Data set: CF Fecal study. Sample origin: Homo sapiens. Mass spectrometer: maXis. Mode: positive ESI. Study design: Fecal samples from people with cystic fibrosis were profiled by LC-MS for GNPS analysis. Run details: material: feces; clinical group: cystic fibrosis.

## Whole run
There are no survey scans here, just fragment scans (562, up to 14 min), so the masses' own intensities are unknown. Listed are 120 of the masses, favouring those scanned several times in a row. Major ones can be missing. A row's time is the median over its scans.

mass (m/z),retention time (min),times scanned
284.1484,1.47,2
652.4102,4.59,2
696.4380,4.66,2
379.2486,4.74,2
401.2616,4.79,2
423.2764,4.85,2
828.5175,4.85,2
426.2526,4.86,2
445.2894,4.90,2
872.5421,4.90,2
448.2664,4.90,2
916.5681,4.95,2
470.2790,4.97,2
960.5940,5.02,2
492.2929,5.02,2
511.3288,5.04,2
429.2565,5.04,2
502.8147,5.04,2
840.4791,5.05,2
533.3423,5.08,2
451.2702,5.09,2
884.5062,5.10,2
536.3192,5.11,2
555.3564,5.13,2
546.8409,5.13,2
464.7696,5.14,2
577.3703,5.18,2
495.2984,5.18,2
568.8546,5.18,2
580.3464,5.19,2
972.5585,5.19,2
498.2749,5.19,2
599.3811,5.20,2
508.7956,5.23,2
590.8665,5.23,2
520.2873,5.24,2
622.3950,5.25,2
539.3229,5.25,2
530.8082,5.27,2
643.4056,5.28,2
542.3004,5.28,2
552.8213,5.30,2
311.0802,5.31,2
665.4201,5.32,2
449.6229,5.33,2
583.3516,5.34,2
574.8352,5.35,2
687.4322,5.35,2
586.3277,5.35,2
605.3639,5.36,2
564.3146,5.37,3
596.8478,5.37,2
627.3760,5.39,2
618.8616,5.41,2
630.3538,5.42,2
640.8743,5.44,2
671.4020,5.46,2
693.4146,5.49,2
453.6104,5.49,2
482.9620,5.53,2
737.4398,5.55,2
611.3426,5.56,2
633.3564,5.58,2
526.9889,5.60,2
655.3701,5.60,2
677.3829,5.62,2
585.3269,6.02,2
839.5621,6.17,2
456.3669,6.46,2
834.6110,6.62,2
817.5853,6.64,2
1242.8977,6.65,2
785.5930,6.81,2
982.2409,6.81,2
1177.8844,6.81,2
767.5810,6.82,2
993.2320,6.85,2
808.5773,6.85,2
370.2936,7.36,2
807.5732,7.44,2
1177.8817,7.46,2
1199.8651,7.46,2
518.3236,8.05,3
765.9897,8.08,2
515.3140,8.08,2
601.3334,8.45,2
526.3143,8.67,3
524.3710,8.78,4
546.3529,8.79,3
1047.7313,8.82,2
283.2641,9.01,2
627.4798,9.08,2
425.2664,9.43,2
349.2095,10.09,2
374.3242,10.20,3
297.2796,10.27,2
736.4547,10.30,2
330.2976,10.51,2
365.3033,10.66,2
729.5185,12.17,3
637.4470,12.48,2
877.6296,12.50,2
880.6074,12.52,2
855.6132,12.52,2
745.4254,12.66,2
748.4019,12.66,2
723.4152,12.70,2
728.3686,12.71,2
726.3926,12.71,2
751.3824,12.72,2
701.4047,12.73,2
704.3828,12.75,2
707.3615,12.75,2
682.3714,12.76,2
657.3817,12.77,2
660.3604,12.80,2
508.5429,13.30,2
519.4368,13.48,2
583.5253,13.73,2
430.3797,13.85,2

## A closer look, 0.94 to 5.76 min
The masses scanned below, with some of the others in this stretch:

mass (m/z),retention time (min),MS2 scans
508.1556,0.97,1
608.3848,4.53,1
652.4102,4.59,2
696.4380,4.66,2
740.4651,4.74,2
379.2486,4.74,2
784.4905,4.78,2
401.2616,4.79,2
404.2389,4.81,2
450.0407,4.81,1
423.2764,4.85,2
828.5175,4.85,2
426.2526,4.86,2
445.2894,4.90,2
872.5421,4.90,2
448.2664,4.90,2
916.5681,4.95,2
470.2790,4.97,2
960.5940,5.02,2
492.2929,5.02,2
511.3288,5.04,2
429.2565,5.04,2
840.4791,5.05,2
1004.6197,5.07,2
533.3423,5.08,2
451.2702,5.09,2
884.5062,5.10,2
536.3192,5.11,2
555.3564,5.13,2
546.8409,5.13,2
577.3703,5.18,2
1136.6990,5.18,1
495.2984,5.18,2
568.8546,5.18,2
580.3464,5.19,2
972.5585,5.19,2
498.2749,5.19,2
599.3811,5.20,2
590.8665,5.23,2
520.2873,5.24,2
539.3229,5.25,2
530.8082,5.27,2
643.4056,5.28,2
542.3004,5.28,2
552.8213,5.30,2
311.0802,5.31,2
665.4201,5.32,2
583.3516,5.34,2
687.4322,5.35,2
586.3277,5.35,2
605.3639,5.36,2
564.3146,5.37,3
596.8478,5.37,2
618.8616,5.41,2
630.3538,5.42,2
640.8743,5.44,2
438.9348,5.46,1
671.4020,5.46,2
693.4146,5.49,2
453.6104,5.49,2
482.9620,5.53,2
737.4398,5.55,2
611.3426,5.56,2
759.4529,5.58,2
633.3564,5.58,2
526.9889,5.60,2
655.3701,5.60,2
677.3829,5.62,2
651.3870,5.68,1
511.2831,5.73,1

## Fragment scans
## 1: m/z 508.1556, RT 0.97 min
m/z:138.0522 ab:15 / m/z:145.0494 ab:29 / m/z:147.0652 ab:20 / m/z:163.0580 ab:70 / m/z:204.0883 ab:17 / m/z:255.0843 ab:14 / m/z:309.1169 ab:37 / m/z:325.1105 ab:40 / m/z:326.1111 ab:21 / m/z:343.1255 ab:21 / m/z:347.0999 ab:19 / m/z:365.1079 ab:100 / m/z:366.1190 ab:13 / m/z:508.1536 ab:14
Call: Formula candidates: C22H26N3O11+ 0.11. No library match.

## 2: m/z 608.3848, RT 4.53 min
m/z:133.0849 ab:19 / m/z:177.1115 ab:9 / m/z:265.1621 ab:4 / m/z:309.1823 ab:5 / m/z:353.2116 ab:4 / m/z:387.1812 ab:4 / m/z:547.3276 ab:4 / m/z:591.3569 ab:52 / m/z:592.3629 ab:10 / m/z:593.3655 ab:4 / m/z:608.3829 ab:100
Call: [M+NH4]+ of C26H54O14, probably HO-PEG13-OH, OCCOCCOCCOCCOCCOCCOCCOCCOCCOCCOCCOCCOCCO. (p = 0.74).
Ranked candidates for C26H54O14 [M+NH4]+:
- HO-PEG13-OH, OCCOCCOCCOCCOCCOCCOCCOCCOCCOCCOCCOCCOCCO, p=74%
- other, p=26%
Assigned peaks:
- m/z 608.3829 C26H58NO14+ precursor
- m/z 591.3569 C26H55O14+ (NH3 lost)
- m/z 547.3276 C24H51O13+ from *OCCOCCOCCOCCOCCOCCOCCOCCOCCOCCOCCOCCO
- m/z 309.1823 C21H25O2+
- m/z 265.1621 C12H25O6+ from *CCOCCOCCOCCOCCOCCO
- m/z 133.0849 C6H13O3+ from *CCOCCOCCO

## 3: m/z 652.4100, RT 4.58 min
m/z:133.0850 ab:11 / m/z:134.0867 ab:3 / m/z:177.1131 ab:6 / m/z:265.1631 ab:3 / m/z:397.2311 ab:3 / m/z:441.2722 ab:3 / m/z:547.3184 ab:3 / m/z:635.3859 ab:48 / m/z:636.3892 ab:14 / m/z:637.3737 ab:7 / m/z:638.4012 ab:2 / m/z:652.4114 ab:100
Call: [M+NH4]+ of C28H58O15, probably HO-PEG14-OH, OCCOCCOCCOCCOCCOCCOCCOCCOCCOCCOCCOCCOCCOCCO. (p = 0.79). Likely class: Organooxygen compounds.
Ranked candidates for C28H58O15 [M+NH4]+:
- HO-PEG14-OH, OCCOCCOCCOCCOCCOCCOCCOCCOCCOCCOCCOCCOCCOCCO, p=79%
- other, p=21%
Assigned peaks:
- m/z 652.4114 C28H62NO15+ precursor
- m/z 635.3859 C28H59O15+ (NH3 lost)
- m/z 265.1631 C12H25O6+ from *CCOCCOCCOCCOCCOCCO
- m/z 133.0850 C6H13O3+ from *CCOCCOCCO

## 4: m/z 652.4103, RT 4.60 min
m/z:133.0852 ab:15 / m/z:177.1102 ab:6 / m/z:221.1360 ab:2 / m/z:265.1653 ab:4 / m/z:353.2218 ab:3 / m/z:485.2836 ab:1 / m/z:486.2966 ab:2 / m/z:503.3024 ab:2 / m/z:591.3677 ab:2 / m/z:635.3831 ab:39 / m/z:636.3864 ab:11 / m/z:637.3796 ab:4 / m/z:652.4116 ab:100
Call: [M+NH4]+ of C28H58O15, probably HO-PEG14-OH, OCCOCCOCCOCCOCCOCCOCCOCCOCCOCCOCCOCCOCCOCCO. (p = 0.81). Likely class: Organooxygen compounds.
Ranked candidates for C28H58O15 [M+NH4]+:
- HO-PEG14-OH, OCCOCCOCCOCCOCCOCCOCCOCCOCCOCCOCCOCCOCCOCCO, p=81%
- other, p=19%
Assigned peaks:
- m/z 652.4116 C28H62NO15+ precursor
- m/z 635.3831 C28H59O15+ (NH3 lost)
- m/z 503.3024 C22H47O12+ from *OCCOCCOCCOCCOCCOCCOCCOCCOCCOCCOCCO
- m/z 265.1653 C12H25O6+ from *CCOCCOCCOCCOCCOCCO
- m/z 221.1360 C10H21O5+ from *CCOCCOCCOCCOCCO
- m/z 133.0852 C6H13O3+ from *CCOCCOCCO

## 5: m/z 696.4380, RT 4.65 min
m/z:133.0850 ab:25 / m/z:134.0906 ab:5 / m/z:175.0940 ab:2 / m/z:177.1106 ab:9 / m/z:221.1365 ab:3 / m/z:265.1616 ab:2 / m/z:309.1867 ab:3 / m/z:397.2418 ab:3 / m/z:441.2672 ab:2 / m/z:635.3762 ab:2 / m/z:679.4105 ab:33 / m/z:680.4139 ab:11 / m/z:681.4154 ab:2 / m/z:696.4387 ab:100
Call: [M+NH4]+ of C30H62O16; best candidate, uncertain: HO-PEG15-OH, OCCOCCOCCOCCOCCOCCOCCOCCOCCOCCOCCOCCOCCOCCOCCO. (p = 0.61). Likely class: Organooxygen compounds.
Ranked candidates for C30H62O16 [M+NH4]+:
- HO-PEG15-OH, OCCOCCOCCOCCOCCOCCOCCOCCOCCOCCOCCOCCOCCOCCOCCO, p=61%
- CCOC(O)COCCOCCOCCOCCOCCOCCOCCOCCOCCOCCOCCOCCOCCO, p=3%
- other, p=36%
Assigned peaks:
- m/z 696.4387 C30H66NO16+ precursor
- m/z 679.4105 C30H63O16+ (NH3 lost)
- m/z 309.1867 C21H25O2+
- m/z 265.1616 C12H25O6+
- m/z 221.1365 C10H21O5+
- m/z 133.0850 C6H13O3+

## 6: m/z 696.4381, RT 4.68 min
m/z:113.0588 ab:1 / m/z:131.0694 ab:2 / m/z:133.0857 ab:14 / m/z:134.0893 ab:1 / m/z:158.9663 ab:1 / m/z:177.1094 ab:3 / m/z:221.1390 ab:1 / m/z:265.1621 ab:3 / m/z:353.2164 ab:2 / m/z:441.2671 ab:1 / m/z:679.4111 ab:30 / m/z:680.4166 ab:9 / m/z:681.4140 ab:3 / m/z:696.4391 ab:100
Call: [M+NH4]+ of C30H62O16; best candidate, uncertain: HO-PEG15-OH, OCCOCCOCCOCCOCCOCCOCCOCCOCCOCCOCCOCCOCCOCCOCCO. (p = 0.60). Likely class: Organooxygen compounds.
Ranked candidates for C30H62O16 [M+NH4]+:
- HO-PEG15-OH, OCCOCCOCCOCCOCCOCCOCCOCCOCCOCCOCCOCCOCCOCCOCCO, p=60%
- CCOC(O)COCCOCCOCCOCCOCCOCCOCCOCCOCCOCCOCCOCCOCCO, p=3%
- other, p=37%
Assigned peaks:
- m/z 696.4391 C30H66NO16+ precursor
- m/z 679.4111 C30H63O16+ (NH3 lost)
- m/z 353.2164 C16H33O8+
- m/z 265.1621 C12H25O6+
- m/z 221.1390 C10H21O5+
- m/z 133.0857 C6H13O3+
- m/z 131.0694 C6H11O3+

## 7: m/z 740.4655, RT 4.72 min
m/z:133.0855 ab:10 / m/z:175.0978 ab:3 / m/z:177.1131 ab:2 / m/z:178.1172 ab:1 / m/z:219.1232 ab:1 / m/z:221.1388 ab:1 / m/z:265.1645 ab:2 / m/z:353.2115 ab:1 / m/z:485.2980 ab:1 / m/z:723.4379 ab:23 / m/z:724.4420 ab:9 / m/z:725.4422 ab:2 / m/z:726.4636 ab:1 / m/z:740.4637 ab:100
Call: [M+NH4]+ of C32H66O17; best candidate, uncertain: HO-PEG16-OH, OCCOCCOCCOCCOCCOCCOCCOCCOCCOCCOCCOCCOCCOCCOCCOCCO. (p = 0.53). Likely class: Organooxygen compounds.
Ranked candidates for C32H66O17 [M+NH4]+:
- HO-PEG16-OH, OCCOCCOCCOCCOCCOCCOCCOCCOCCOCCOCCOCCOCCOCCOCCOCCO, p=53%
- other, p=47%
Assigned peaks:
- m/z 740.4637 C32H70NO17+ precursor
- m/z 723.4379 C32H67O17+ (NH3 lost)
- m/z 353.2115 C23H29O3+
- m/z 265.1645 C12H25O6+
- m/z 221.1388 C10H21O5+
- m/z 219.1232 C10H19O5+
- m/z 133.0855 C6H13O3+

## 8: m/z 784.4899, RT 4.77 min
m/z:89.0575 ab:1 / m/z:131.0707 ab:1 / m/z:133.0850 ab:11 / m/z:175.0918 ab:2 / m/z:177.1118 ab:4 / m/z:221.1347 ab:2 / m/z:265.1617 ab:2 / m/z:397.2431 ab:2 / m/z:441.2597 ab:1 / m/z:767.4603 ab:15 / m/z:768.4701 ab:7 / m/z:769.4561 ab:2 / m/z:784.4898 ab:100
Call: [M+NH4]+ of C34H70O18; best candidate, uncertain: HO-PEG17-OH, OCCOCCOCCOCCOCCOCCOCCOCCOCCOCCOCCOCCOCCOCCOCCOCCOCCO. (p = 0.52). Likely class: Organooxygen compounds.
Ranked candidates for C34H70O18 [M+NH4]+:
- HO-PEG17-OH, OCCOCCOCCOCCOCCOCCOCCOCCOCCOCCOCCOCCOCCOCCOCCOCCOCCO, p=52%
- other, p=48%
Assigned peaks:
- m/z 784.4898 C34H74NO18+ precursor
- m/z 767.4603 C34H71O18+ (NH3 lost)
- m/z 397.2431 C18H37O9+
- m/z 265.1617 C12H25O6+
- m/z 133.0850 C6H13O3+
- m/z 131.0707 C6H11O3+

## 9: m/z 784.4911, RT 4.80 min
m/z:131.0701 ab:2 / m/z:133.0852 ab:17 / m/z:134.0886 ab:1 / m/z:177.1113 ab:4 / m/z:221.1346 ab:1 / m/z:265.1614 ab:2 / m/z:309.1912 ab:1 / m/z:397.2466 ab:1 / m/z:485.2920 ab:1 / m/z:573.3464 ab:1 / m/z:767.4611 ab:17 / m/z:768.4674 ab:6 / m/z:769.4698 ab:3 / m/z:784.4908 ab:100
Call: [M+NH4]+ of C34H70O18; best candidate, uncertain: HO-PEG17-OH, OCCOCCOCCOCCOCCOCCOCCOCCOCCOCCOCCOCCOCCOCCOCCOCCOCCO. (p = 0.52). Likely class: Organooxygen compounds.
Ranked candidates for C34H70O18 [M+NH4]+:
- HO-PEG17-OH, OCCOCCOCCOCCOCCOCCOCCOCCOCCOCCOCCOCCOCCOCCOCCOCCOCCO, p=52%
- other, p=48%
Assigned peaks:
- m/z 784.4908 C34H74NO18+ precursor
- m/z 767.4611 C34H71O18+ (NH3 lost)
- m/z 309.1912 C14H29O7+
- m/z 133.0852 C6H13O3+
- m/z 131.0701 C6H11O3+

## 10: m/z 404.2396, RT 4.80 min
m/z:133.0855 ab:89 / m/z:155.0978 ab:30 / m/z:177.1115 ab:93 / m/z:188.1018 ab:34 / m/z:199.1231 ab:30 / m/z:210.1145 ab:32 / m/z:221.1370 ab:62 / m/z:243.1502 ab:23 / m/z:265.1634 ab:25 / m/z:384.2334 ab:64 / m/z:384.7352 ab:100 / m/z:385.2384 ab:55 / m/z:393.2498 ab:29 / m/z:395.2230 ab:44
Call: Losses from the precursor: HF to 384.2334. No confident formula. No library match.

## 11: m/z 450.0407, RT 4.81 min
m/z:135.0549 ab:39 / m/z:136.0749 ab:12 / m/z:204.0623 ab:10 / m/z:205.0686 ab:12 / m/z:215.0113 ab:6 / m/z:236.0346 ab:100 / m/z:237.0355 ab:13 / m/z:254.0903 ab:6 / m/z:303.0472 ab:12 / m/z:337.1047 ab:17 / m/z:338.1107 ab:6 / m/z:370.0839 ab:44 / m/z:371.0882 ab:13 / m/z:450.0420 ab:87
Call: [M+H]+ of C16H14F3N3O5S2; a weak lead is Cc1c(OCC(F)(F)F)ccnc1CSc1nc2ccc(OS(=O)(=O)O)cc2[nH]1 or something close to it. (p = 0.52). Likely class: Benzimidazoles.
Ranked candidates for C16H14F3N3O5S2 [M+H]+:
- Cc1c(OCC(F)(F)F)ccnc1CSc1nc2ccc(OS(=O)(=O)O)cc2[nH]1, p=39%
- Cc1c(OCC(F)(F)F)ccnc1CSc1nc2c(OS(=O)(=O)O)cccc2[nH]1, p=29%
- other, p=32%
Assigned peaks:
- m/z 450.0420 C16H15F3N3O5S2+ precursor
- m/z 370.0839 C16H15F3N3O2S+ (SO3 lost)
- m/z 254.0903 C12H11F3N3+
- m/z 136.0749 C8H10NO+

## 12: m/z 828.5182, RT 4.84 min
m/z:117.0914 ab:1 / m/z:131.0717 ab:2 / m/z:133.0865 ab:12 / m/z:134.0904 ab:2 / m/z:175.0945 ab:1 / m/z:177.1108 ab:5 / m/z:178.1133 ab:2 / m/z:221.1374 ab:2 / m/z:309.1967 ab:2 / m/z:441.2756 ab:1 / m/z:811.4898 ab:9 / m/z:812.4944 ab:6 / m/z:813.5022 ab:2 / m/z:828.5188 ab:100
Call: [M+NH4]+ of C36H74O19; best candidate, uncertain: OCCOCCOCCOCCOCCOCCOCCOCCOCCOCCOCCOCCOCCOCCOCCOCCOCCOCCO. (p = 0.63). Likely class: Organooxygen compounds.
Ranked candidates for C36H74O19 [M+NH4]+:
- OCCOCCOCCOCCOCCOCCOCCOCCOCCOCCOCCOCCOCCOCCOCCOCCOCCOCCO, p=63%
- other, p=37%
Assigned peaks:
- m/z 828.5188 C36H78NO19+ precursor
- m/z 811.4898 C36H75O19+ (NH3 lost)
- m/z 441.2756 C31H37O2+
- m/z 221.1374 C10H21O5+
- m/z 175.0945 C8H15O4+
- m/z 133.0865 C6H13O3+
- m/z 117.0914 C6H13O2+

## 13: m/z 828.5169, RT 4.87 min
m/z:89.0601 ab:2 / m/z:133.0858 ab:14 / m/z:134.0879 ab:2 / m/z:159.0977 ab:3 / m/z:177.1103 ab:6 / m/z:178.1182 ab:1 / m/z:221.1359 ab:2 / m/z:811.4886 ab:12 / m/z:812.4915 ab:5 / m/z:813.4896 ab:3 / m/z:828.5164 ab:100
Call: [M+NH4]+ of C36H74O19; best candidate, uncertain: OCCOCCOCCOCCOCCOCCOCCOCCOCCOCCOCCOCCOCCOCCOCCOCCOCCOCCO. (p = 0.63). Likely class: Organooxygen compounds.
Ranked candidates for C36H74O19 [M+NH4]+:
- OCCOCCOCCOCCOCCOCCOCCOCCOCCOCCOCCOCCOCCOCCOCCOCCOCCOCCO, p=63%
- other, p=37%
Assigned peaks:
- m/z 828.5164 C36H78NO19+ precursor
- m/z 811.4886 C36H75O19+ (NH3 lost)
- m/z 221.1359 C10H21O5+
- m/z 133.0858 C6H13O3+
- m/z 89.0601 C4H9O2+

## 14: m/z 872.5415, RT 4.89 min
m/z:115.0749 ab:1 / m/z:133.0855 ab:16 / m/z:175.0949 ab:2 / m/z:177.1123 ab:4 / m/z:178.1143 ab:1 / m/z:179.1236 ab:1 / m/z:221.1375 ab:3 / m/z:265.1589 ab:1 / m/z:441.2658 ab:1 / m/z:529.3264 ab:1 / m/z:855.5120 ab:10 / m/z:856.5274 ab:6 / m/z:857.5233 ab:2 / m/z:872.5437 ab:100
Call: Best ion formula, uncertain: C38H82NO20+. (p = 0.72).
Ranked candidates for C38H78O20 [M+NH4]+:
- OCCOCCOCCOCCOCCOCCOCCOCCOCCOCCOCCOCCOCCOCCOCCOCCOCCOCCOCCO, p=41%
- other, p=59%
Assigned peaks:
- m/z 872.5437 C38H82NO20+ precursor
- m/z 855.5120 C38H79O20+ (NH3 lost)
- m/z 265.1589 C19H21O+
- m/z 221.1375 C10H21O5+
- m/z 175.0949 C8H15O4+
- m/z 133.0855 C6H13O3+
- m/z 115.0749 C6H11O2+

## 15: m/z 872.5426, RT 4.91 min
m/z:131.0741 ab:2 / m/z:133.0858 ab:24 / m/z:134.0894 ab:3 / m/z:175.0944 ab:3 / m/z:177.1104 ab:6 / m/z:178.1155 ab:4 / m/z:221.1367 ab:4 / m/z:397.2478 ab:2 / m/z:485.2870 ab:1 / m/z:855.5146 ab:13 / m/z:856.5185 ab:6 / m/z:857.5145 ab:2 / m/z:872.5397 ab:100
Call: Best ion formula, uncertain: C38H82NO20+. (p = 0.72).
Ranked candidates for C38H78O20 [M+NH4]+:
- OCCOCCOCCOCCOCCOCCOCCOCCOCCOCCOCCOCCOCCOCCOCCOCCOCCOCCOCCO, p=41%
- other, p=59%
Assigned peaks:
- m/z 872.5397 C38H82NO20+ precursor
- m/z 855.5146 C38H79O20+ (NH3 lost)
- m/z 221.1367 C10H21O5+
- m/z 133.0858 C6H13O3+

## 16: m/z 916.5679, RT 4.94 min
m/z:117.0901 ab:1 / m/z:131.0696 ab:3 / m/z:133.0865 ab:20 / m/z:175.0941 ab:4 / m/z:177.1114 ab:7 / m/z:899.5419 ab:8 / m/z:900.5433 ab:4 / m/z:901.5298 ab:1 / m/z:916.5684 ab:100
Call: Best ion formula, uncertain: C40H86NO21+. (p = 0.74).
Assigned peaks:
- m/z 916.5684 C40H86NO21+ precursor
- m/z 900.5433 C39H82NO21+ (CH4 lost)
- m/z 899.5419 C40H83O21+ (NH3 lost)
- m/z 133.0865 C6H13O3+
- m/z 131.0696 C6H11O3+
- m/z 117.0901 C6H13O2+

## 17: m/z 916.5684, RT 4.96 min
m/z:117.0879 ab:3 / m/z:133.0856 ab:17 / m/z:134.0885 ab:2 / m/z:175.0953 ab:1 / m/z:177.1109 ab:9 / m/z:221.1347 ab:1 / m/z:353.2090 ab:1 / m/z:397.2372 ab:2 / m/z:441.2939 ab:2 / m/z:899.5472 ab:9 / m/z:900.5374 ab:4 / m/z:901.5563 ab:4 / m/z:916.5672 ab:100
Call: Best ion formula, uncertain: C40H86NO21+. (p = 0.63).
Assigned peaks:
- m/z 916.5672 C40H86NO21+ precursor
- m/z 900.5374 C39H82NO21+ (CH4 lost)
- m/z 899.5472 C40H83O21+ (NH3 lost)
- m/z 397.2372 C25H33O4+
- m/z 353.2090 C23H29O3+
- m/z 175.0953 C8H15O4+
- m/z 133.0856 C6H13O3+

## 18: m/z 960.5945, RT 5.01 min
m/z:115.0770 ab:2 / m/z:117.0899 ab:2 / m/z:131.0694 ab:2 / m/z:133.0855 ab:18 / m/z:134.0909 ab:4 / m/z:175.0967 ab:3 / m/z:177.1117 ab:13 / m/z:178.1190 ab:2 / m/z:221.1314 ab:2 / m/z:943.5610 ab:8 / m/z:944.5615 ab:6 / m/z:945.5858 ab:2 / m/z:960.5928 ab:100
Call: Best ion formula, uncertain: C42H90NO22+. (p = 0.89).
Assigned peaks:
- m/z 960.5928 C42H90NO22+ precursor
- m/z 944.5615 C41H86NO22+ (CH4 lost)
- m/z 943.5610 C42H87O22+ (NH3 lost)
- m/z 221.1314 C17H17+
- m/z 175.0967 C8H15O4+
- m/z 133.0855 C6H13O3+
- m/z 131.0694 C6H11O3+
- m/z 117.0899 C6H13O2+

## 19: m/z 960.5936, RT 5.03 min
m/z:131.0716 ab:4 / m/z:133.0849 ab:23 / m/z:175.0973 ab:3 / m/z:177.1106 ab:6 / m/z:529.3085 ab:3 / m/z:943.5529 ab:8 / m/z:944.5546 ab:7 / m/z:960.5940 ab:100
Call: Best ion formula, uncertain: C42H90NO22+. (p = 0.89).
Assigned peaks:
- m/z 960.5940 C42H90NO22+ precursor
- m/z 944.5546 C41H86NO22+ (CH4 lost)
- m/z 175.0973 C8H15O4+
- m/z 133.0849 C6H13O3+

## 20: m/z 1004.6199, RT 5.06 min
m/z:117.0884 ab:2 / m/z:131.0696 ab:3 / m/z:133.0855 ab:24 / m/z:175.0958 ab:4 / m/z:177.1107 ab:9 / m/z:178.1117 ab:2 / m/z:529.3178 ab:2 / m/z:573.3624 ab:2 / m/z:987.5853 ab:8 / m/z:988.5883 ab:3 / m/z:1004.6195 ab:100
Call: Ion C44H94NO23+, likely [M+NH4]+ of C44H90O23; structure open. (p = 0.78).
Ranked candidates for C44H90O23 [M+NH4]+:
- OCCOCCOCCOCCOCCOCCOCCOCCOCCOCCOCCOCCOCCOCCOCCOCCOCCOCCOCCOCCOCCOCCO, p=46%
- other, p=54%
Assigned peaks:
- m/z 1004.6195 C44H94NO23+ precursor
- m/z 987.5853 C44H91O23+ (NH3 lost)
- m/z 175.0958 C8H15O4+
- m/z 133.0855 C6H13O3+
- m/z 131.0696 C6H11O3+

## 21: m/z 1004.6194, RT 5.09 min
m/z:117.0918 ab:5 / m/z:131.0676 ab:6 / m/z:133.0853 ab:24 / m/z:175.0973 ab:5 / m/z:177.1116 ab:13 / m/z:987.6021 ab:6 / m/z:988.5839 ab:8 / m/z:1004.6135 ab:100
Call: Best ion formula, uncertain: C44H94NO23+. (p = 0.81).
Assigned peaks:
- m/z 1004.6135 C44H94NO23+ precursor
- m/z 988.5839 C43H90NO23+ (CH4 lost)
- m/z 175.0973 C8H15O4+
- m/z 133.0853 C6H13O3+
- m/z 117.0918 C6H13O2+

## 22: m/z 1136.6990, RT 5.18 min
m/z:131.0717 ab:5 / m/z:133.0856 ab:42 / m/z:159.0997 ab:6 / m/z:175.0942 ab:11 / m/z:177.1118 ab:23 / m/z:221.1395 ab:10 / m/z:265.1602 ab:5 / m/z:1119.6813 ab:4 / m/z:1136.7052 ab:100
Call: Ion C50H106NO26+, likely [M+NH4]+ of C50H102O26; structure open. (p = 0.83).
Ranked candidates for C50H102O26 [M+NH4]+:
- OCCOCCOCCOCCOCCOCCOCCOCCOCCOCCOCCOCCOCCOCCOCCOCCOCCOCCOCCOCCOCCOCCOCCOCCOCCO, p=46%
- other, p=54%
Assigned peaks:
- m/z 1136.7052 C50H106NO26+ precursor
- m/z 265.1602 C19H21O+
- m/z 221.1395 C10H21O5+
- m/z 133.0856 C6H13O3+

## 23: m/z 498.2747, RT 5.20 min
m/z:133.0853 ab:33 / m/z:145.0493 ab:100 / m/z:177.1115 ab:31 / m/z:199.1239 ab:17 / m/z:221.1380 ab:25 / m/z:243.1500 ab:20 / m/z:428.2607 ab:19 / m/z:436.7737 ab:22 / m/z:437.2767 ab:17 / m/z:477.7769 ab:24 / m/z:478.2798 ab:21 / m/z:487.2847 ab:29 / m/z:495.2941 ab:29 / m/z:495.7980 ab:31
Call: No confident formula. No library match.

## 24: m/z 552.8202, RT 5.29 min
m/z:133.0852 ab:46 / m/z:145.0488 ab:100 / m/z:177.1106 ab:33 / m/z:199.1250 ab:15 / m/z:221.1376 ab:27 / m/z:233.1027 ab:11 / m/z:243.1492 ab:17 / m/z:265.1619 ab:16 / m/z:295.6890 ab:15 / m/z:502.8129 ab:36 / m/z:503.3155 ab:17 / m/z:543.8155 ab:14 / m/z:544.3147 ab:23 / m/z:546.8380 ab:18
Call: No confident formula. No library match.

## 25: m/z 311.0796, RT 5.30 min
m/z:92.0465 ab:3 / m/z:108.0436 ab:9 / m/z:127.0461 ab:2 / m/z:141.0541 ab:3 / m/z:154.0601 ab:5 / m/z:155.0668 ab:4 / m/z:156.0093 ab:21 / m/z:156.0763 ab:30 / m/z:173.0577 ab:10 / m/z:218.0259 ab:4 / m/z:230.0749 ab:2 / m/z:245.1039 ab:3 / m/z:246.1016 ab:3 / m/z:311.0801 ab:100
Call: [M+H]+ of C12H14N4O4S, probably Sulfadimethoxine, COc1cc(NS(=O)(=O)c2ccc(N)cc2)nc(OC)n1. (p = 0.78). Likely class: Benzene and substituted derivatives.
Ranked candidates for C12H14N4O4S [M+H]+:
- Sulfadimethoxine, COc1cc(NS(=O)(=O)c2ccc(N)cc2)nc(OC)n1, p=78%
- sulphamoprine, COc1cc(OC)nc(NS(=O)(=O)c2ccc(N)cc2)n1, p=9%
- Sulfadoxine, COc1ncnc(NS(=O)(=O)c2ccc(N)cc2)c1OC, p=5%
- other, p=8%
Assigned peaks:
- m/z 311.0801 C12H15N4O4S+ precursor
- m/z 245.1039 C12H13N4O2+ (H2O2S lost)
- m/z 218.0259 C11H8NO2S+ (CH7N3O2 lost)
- m/z 156.0763 C6H10N3O2+ from *Nc1cc(OC)nc(OC)n1
- m/z 154.0601 C6H8N3O2+ from *Nc1cc(OC)nc(OC)n1
- m/z 141.0541 C7H9O3+
- m/z 108.0436 C6H6NO+

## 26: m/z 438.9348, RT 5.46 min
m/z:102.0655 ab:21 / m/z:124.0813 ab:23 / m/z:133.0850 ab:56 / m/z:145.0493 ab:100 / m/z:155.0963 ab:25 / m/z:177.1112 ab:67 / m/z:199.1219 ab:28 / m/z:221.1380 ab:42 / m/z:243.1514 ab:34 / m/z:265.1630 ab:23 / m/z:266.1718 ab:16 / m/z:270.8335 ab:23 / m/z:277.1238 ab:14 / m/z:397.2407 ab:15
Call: Formula candidates: C11H15BrCl2KN4O3+ 0.24. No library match.

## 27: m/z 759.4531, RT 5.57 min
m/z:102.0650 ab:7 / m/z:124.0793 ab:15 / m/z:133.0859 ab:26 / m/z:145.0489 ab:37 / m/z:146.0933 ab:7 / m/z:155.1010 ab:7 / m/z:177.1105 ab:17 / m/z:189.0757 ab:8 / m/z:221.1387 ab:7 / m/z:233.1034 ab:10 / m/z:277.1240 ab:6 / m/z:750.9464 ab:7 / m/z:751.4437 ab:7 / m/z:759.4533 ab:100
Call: By mass alone: 102.0650 C3H8N3O+. Formula candidates: C40H63N4O10+ 0.21. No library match.

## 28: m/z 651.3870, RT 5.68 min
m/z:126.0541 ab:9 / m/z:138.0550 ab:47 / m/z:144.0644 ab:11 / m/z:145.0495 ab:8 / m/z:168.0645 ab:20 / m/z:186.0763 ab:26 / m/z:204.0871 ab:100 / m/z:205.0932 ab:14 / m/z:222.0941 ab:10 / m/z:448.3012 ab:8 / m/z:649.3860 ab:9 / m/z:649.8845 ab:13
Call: Composition C34H55N2O10+; not identified further. (p = 0.97). Likely class: Steroids and steroid derivatives.
Ranked candidates:
- CC(=O)NC1C(OC2CCC3(C)C(C2)CC(O)C2C3CC(O)C3(C)C(C(C)CCC(=O)NCC(=O)O)CCC23)OC(CO)C(O)C1O as [M+H-H2O]+, p=21%
- CC(=O)NC1C(OC2CC3CC(=O)CCC3(C)C3CCC4(C)C(C(C)CCC(=O)NCC(=O)O)CCC4C23)OC(CO)C(O)C1O as [M+H]+ (in silico), p=7%
- other, p=72%
Assigned peaks:
- m/z 204.0871 C8H14NO5+
- m/z 186.0763 C8H12NO4+
- m/z 168.0645 C8H10NO3+
- m/z 145.0495 C6H9O4+
- m/z 144.0644 C6H10NO3+
- m/z 138.0550 C7H8NO2+
- m/z 126.0541 C6H8NO2+

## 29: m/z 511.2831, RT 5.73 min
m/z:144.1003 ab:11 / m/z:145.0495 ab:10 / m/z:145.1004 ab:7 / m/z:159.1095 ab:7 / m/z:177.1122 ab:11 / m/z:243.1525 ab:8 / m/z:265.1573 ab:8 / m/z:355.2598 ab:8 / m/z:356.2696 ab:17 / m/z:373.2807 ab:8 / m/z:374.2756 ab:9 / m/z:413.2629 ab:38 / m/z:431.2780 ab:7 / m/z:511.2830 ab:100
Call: Formula candidates: C26H43N2O6S+ 0.12. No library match.

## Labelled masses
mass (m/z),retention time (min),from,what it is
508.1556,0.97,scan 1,unknown
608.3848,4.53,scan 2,"likely HO-PEG13-OH, C26H54O14 [M+NH4]+, usually a lab contaminant"
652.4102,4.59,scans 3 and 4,"likely HO-PEG14-OH, C28H58O15 [M+NH4]+, usually a lab contaminant"
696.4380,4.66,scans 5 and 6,"tentatively HO-PEG15-OH, C30H62O16 [M+NH4]+, usually a lab contaminant"
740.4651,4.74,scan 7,"tentatively HO-PEG16-OH, C32H66O17 [M+NH4]+, usually a lab contaminant"
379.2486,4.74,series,"likely an ethoxylated polymer, in a series with steps of C2H4O"
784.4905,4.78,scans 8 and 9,"tentatively HO-PEG17-OH, C34H70O18 [M+NH4]+, usually a lab contaminant"
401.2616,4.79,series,"likely an ethoxylated polymer, in a series with steps of C2H4O"
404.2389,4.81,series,"likely an ethoxylated polymer, in a series with steps of C2H4O"
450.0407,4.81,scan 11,"tentatively Cc1c(OCC(F)(F)F)ccnc1CSc1nc2ccc(OS(=O)(=O)O)cc2[nH]1 or an isomer, C16H14F3N3O5S2 [M+H]+"
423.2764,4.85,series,"likely an ethoxylated polymer, in a series with steps of C2H4O"
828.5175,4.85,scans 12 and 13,"tentatively OCCOCCOCCOCCOCCOCCOCCOCCOCCOCCOCCOCCOCCOCCOCCOCCOCCOCCO, C36H74O19 [M+NH4]+, usually a lab contaminant"
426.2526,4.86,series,"likely an ethoxylated polymer, in a series with steps of C2H4O"
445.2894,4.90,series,"likely an ethoxylated polymer, in a series with steps of C2H4O"
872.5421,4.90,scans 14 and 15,"tentatively C38H82NO20+, in a PEG-type series, so probably a contaminant"
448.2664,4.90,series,"likely an ethoxylated polymer, in a series with steps of C2H4O"
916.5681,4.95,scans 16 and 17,"tentatively C40H86NO21+, in a PEG-type series, so probably a contaminant"
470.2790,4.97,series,"likely an ethoxylated polymer, in a series with steps of C2H4O"
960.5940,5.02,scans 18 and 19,"tentatively C42H90NO22+, in a PEG-type series, so probably a contaminant"
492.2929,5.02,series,"likely an ethoxylated polymer, in a series with steps of C2H4O"
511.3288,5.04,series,"likely an ethoxylated polymer, in a series with steps of C2H4O"
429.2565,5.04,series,"likely an ethoxylated polymer, in a series with steps of C2H4O"
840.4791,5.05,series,"likely an ethoxylated polymer, in a series with steps of C2H4O"
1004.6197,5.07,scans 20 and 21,"probably C44H90O23 [M+NH4]+, in a PEG-type series, so probably a contaminant"
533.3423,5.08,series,"likely an ethoxylated polymer, in a series with steps of C2H4O"
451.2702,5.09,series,"likely an ethoxylated polymer, in a series with steps of C2H4O"
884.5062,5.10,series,"likely an ethoxylated polymer, in a series with steps of C2H4O"
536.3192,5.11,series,"likely an ethoxylated polymer, in a series with steps of C2H4O"
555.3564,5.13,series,"likely an ethoxylated polymer, in a series with steps of C2H4O"
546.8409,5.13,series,"likely an ethoxylated polymer, in a series with steps of C2H4O"
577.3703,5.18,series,"likely an ethoxylated polymer, in a series with steps of C2H4O"
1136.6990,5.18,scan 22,probably C50H102O26 [M+NH4]+
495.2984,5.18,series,"likely an ethoxylated polymer, in a series with steps of C2H4O"
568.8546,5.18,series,"likely an ethoxylated polymer, in a series with steps of C2H4O"
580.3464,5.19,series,"likely an ethoxylated polymer, in a series with steps of C2H4O"
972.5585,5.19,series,"likely an ethoxylated polymer, in a series with steps of C2H4O"
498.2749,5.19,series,"likely an ethoxylated polymer, in a series with steps of C2H4O"
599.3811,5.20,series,"likely an ethoxylated polymer, in a series with steps of C2H4O"
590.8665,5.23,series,"likely an ethoxylated polymer, in a series with steps of C2H4O"
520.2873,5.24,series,"likely an ethoxylated polymer, in a series with steps of C2H4O"
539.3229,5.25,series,"likely an ethoxylated polymer, in a series with steps of C2H4O"
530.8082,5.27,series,"likely an ethoxylated polymer, in a series with steps of C2H4O"
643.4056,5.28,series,"likely an ethoxylated polymer, in a series with steps of C2H4O"
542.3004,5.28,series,"likely an ethoxylated polymer, in a series with steps of C2H4O"
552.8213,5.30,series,"likely an ethoxylated polymer, in a series with steps of C2H4O"
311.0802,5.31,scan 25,"likely Sulfadimethoxine, C12H14N4O4S [M+H]+, often an added standard"
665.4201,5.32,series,"likely an ethoxylated polymer, in a series with steps of C2H4O"
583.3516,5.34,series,"likely an ethoxylated polymer, in a series with steps of C2H4O"
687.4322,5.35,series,"likely an ethoxylated polymer, in a series with steps of C2H4O"
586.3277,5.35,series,"likely an ethoxylated polymer, in a series with steps of C2H4O"
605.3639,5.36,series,"likely an ethoxylated polymer, in a series with steps of C2H4O"
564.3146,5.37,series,"likely an ethoxylated polymer, in a series with steps of C2H4O"
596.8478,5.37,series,"likely an ethoxylated polymer, in a series with steps of C2H4O"
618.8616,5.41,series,"likely an ethoxylated polymer, in a series with steps of C2H4O"
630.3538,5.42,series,"likely an ethoxylated polymer, in a series with steps of C2H4O"
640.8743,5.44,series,"likely an ethoxylated polymer, in a series with steps of C2H4O"
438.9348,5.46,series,"likely an ethoxylated polymer, in a series with steps of C2H4O"
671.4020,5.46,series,"likely an ethoxylated polymer, in a series with steps of C2H4O"
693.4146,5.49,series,"likely an ethoxylated polymer, in a series with steps of C2H4O"
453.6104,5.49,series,"likely an ethoxylated polymer, in a series with steps of C2H4O"
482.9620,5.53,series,"likely an ethoxylated polymer, in a series with steps of C2H4O"
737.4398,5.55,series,"likely an ethoxylated polymer, in a series with steps of C2H4O"
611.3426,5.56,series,"likely an ethoxylated polymer, in a series with steps of C2H4O"
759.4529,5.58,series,"likely an ethoxylated polymer, in a series with steps of C2H4O"
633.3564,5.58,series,"likely an ethoxylated polymer, in a series with steps of C2H4O"
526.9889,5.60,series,"likely an ethoxylated polymer, in a series with steps of C2H4O"
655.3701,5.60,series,"likely an ethoxylated polymer, in a series with steps of C2H4O"
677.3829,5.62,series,"likely an ethoxylated polymer, in a series with steps of C2H4O"
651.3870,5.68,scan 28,C34H55N2O10+
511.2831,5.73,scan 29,unknown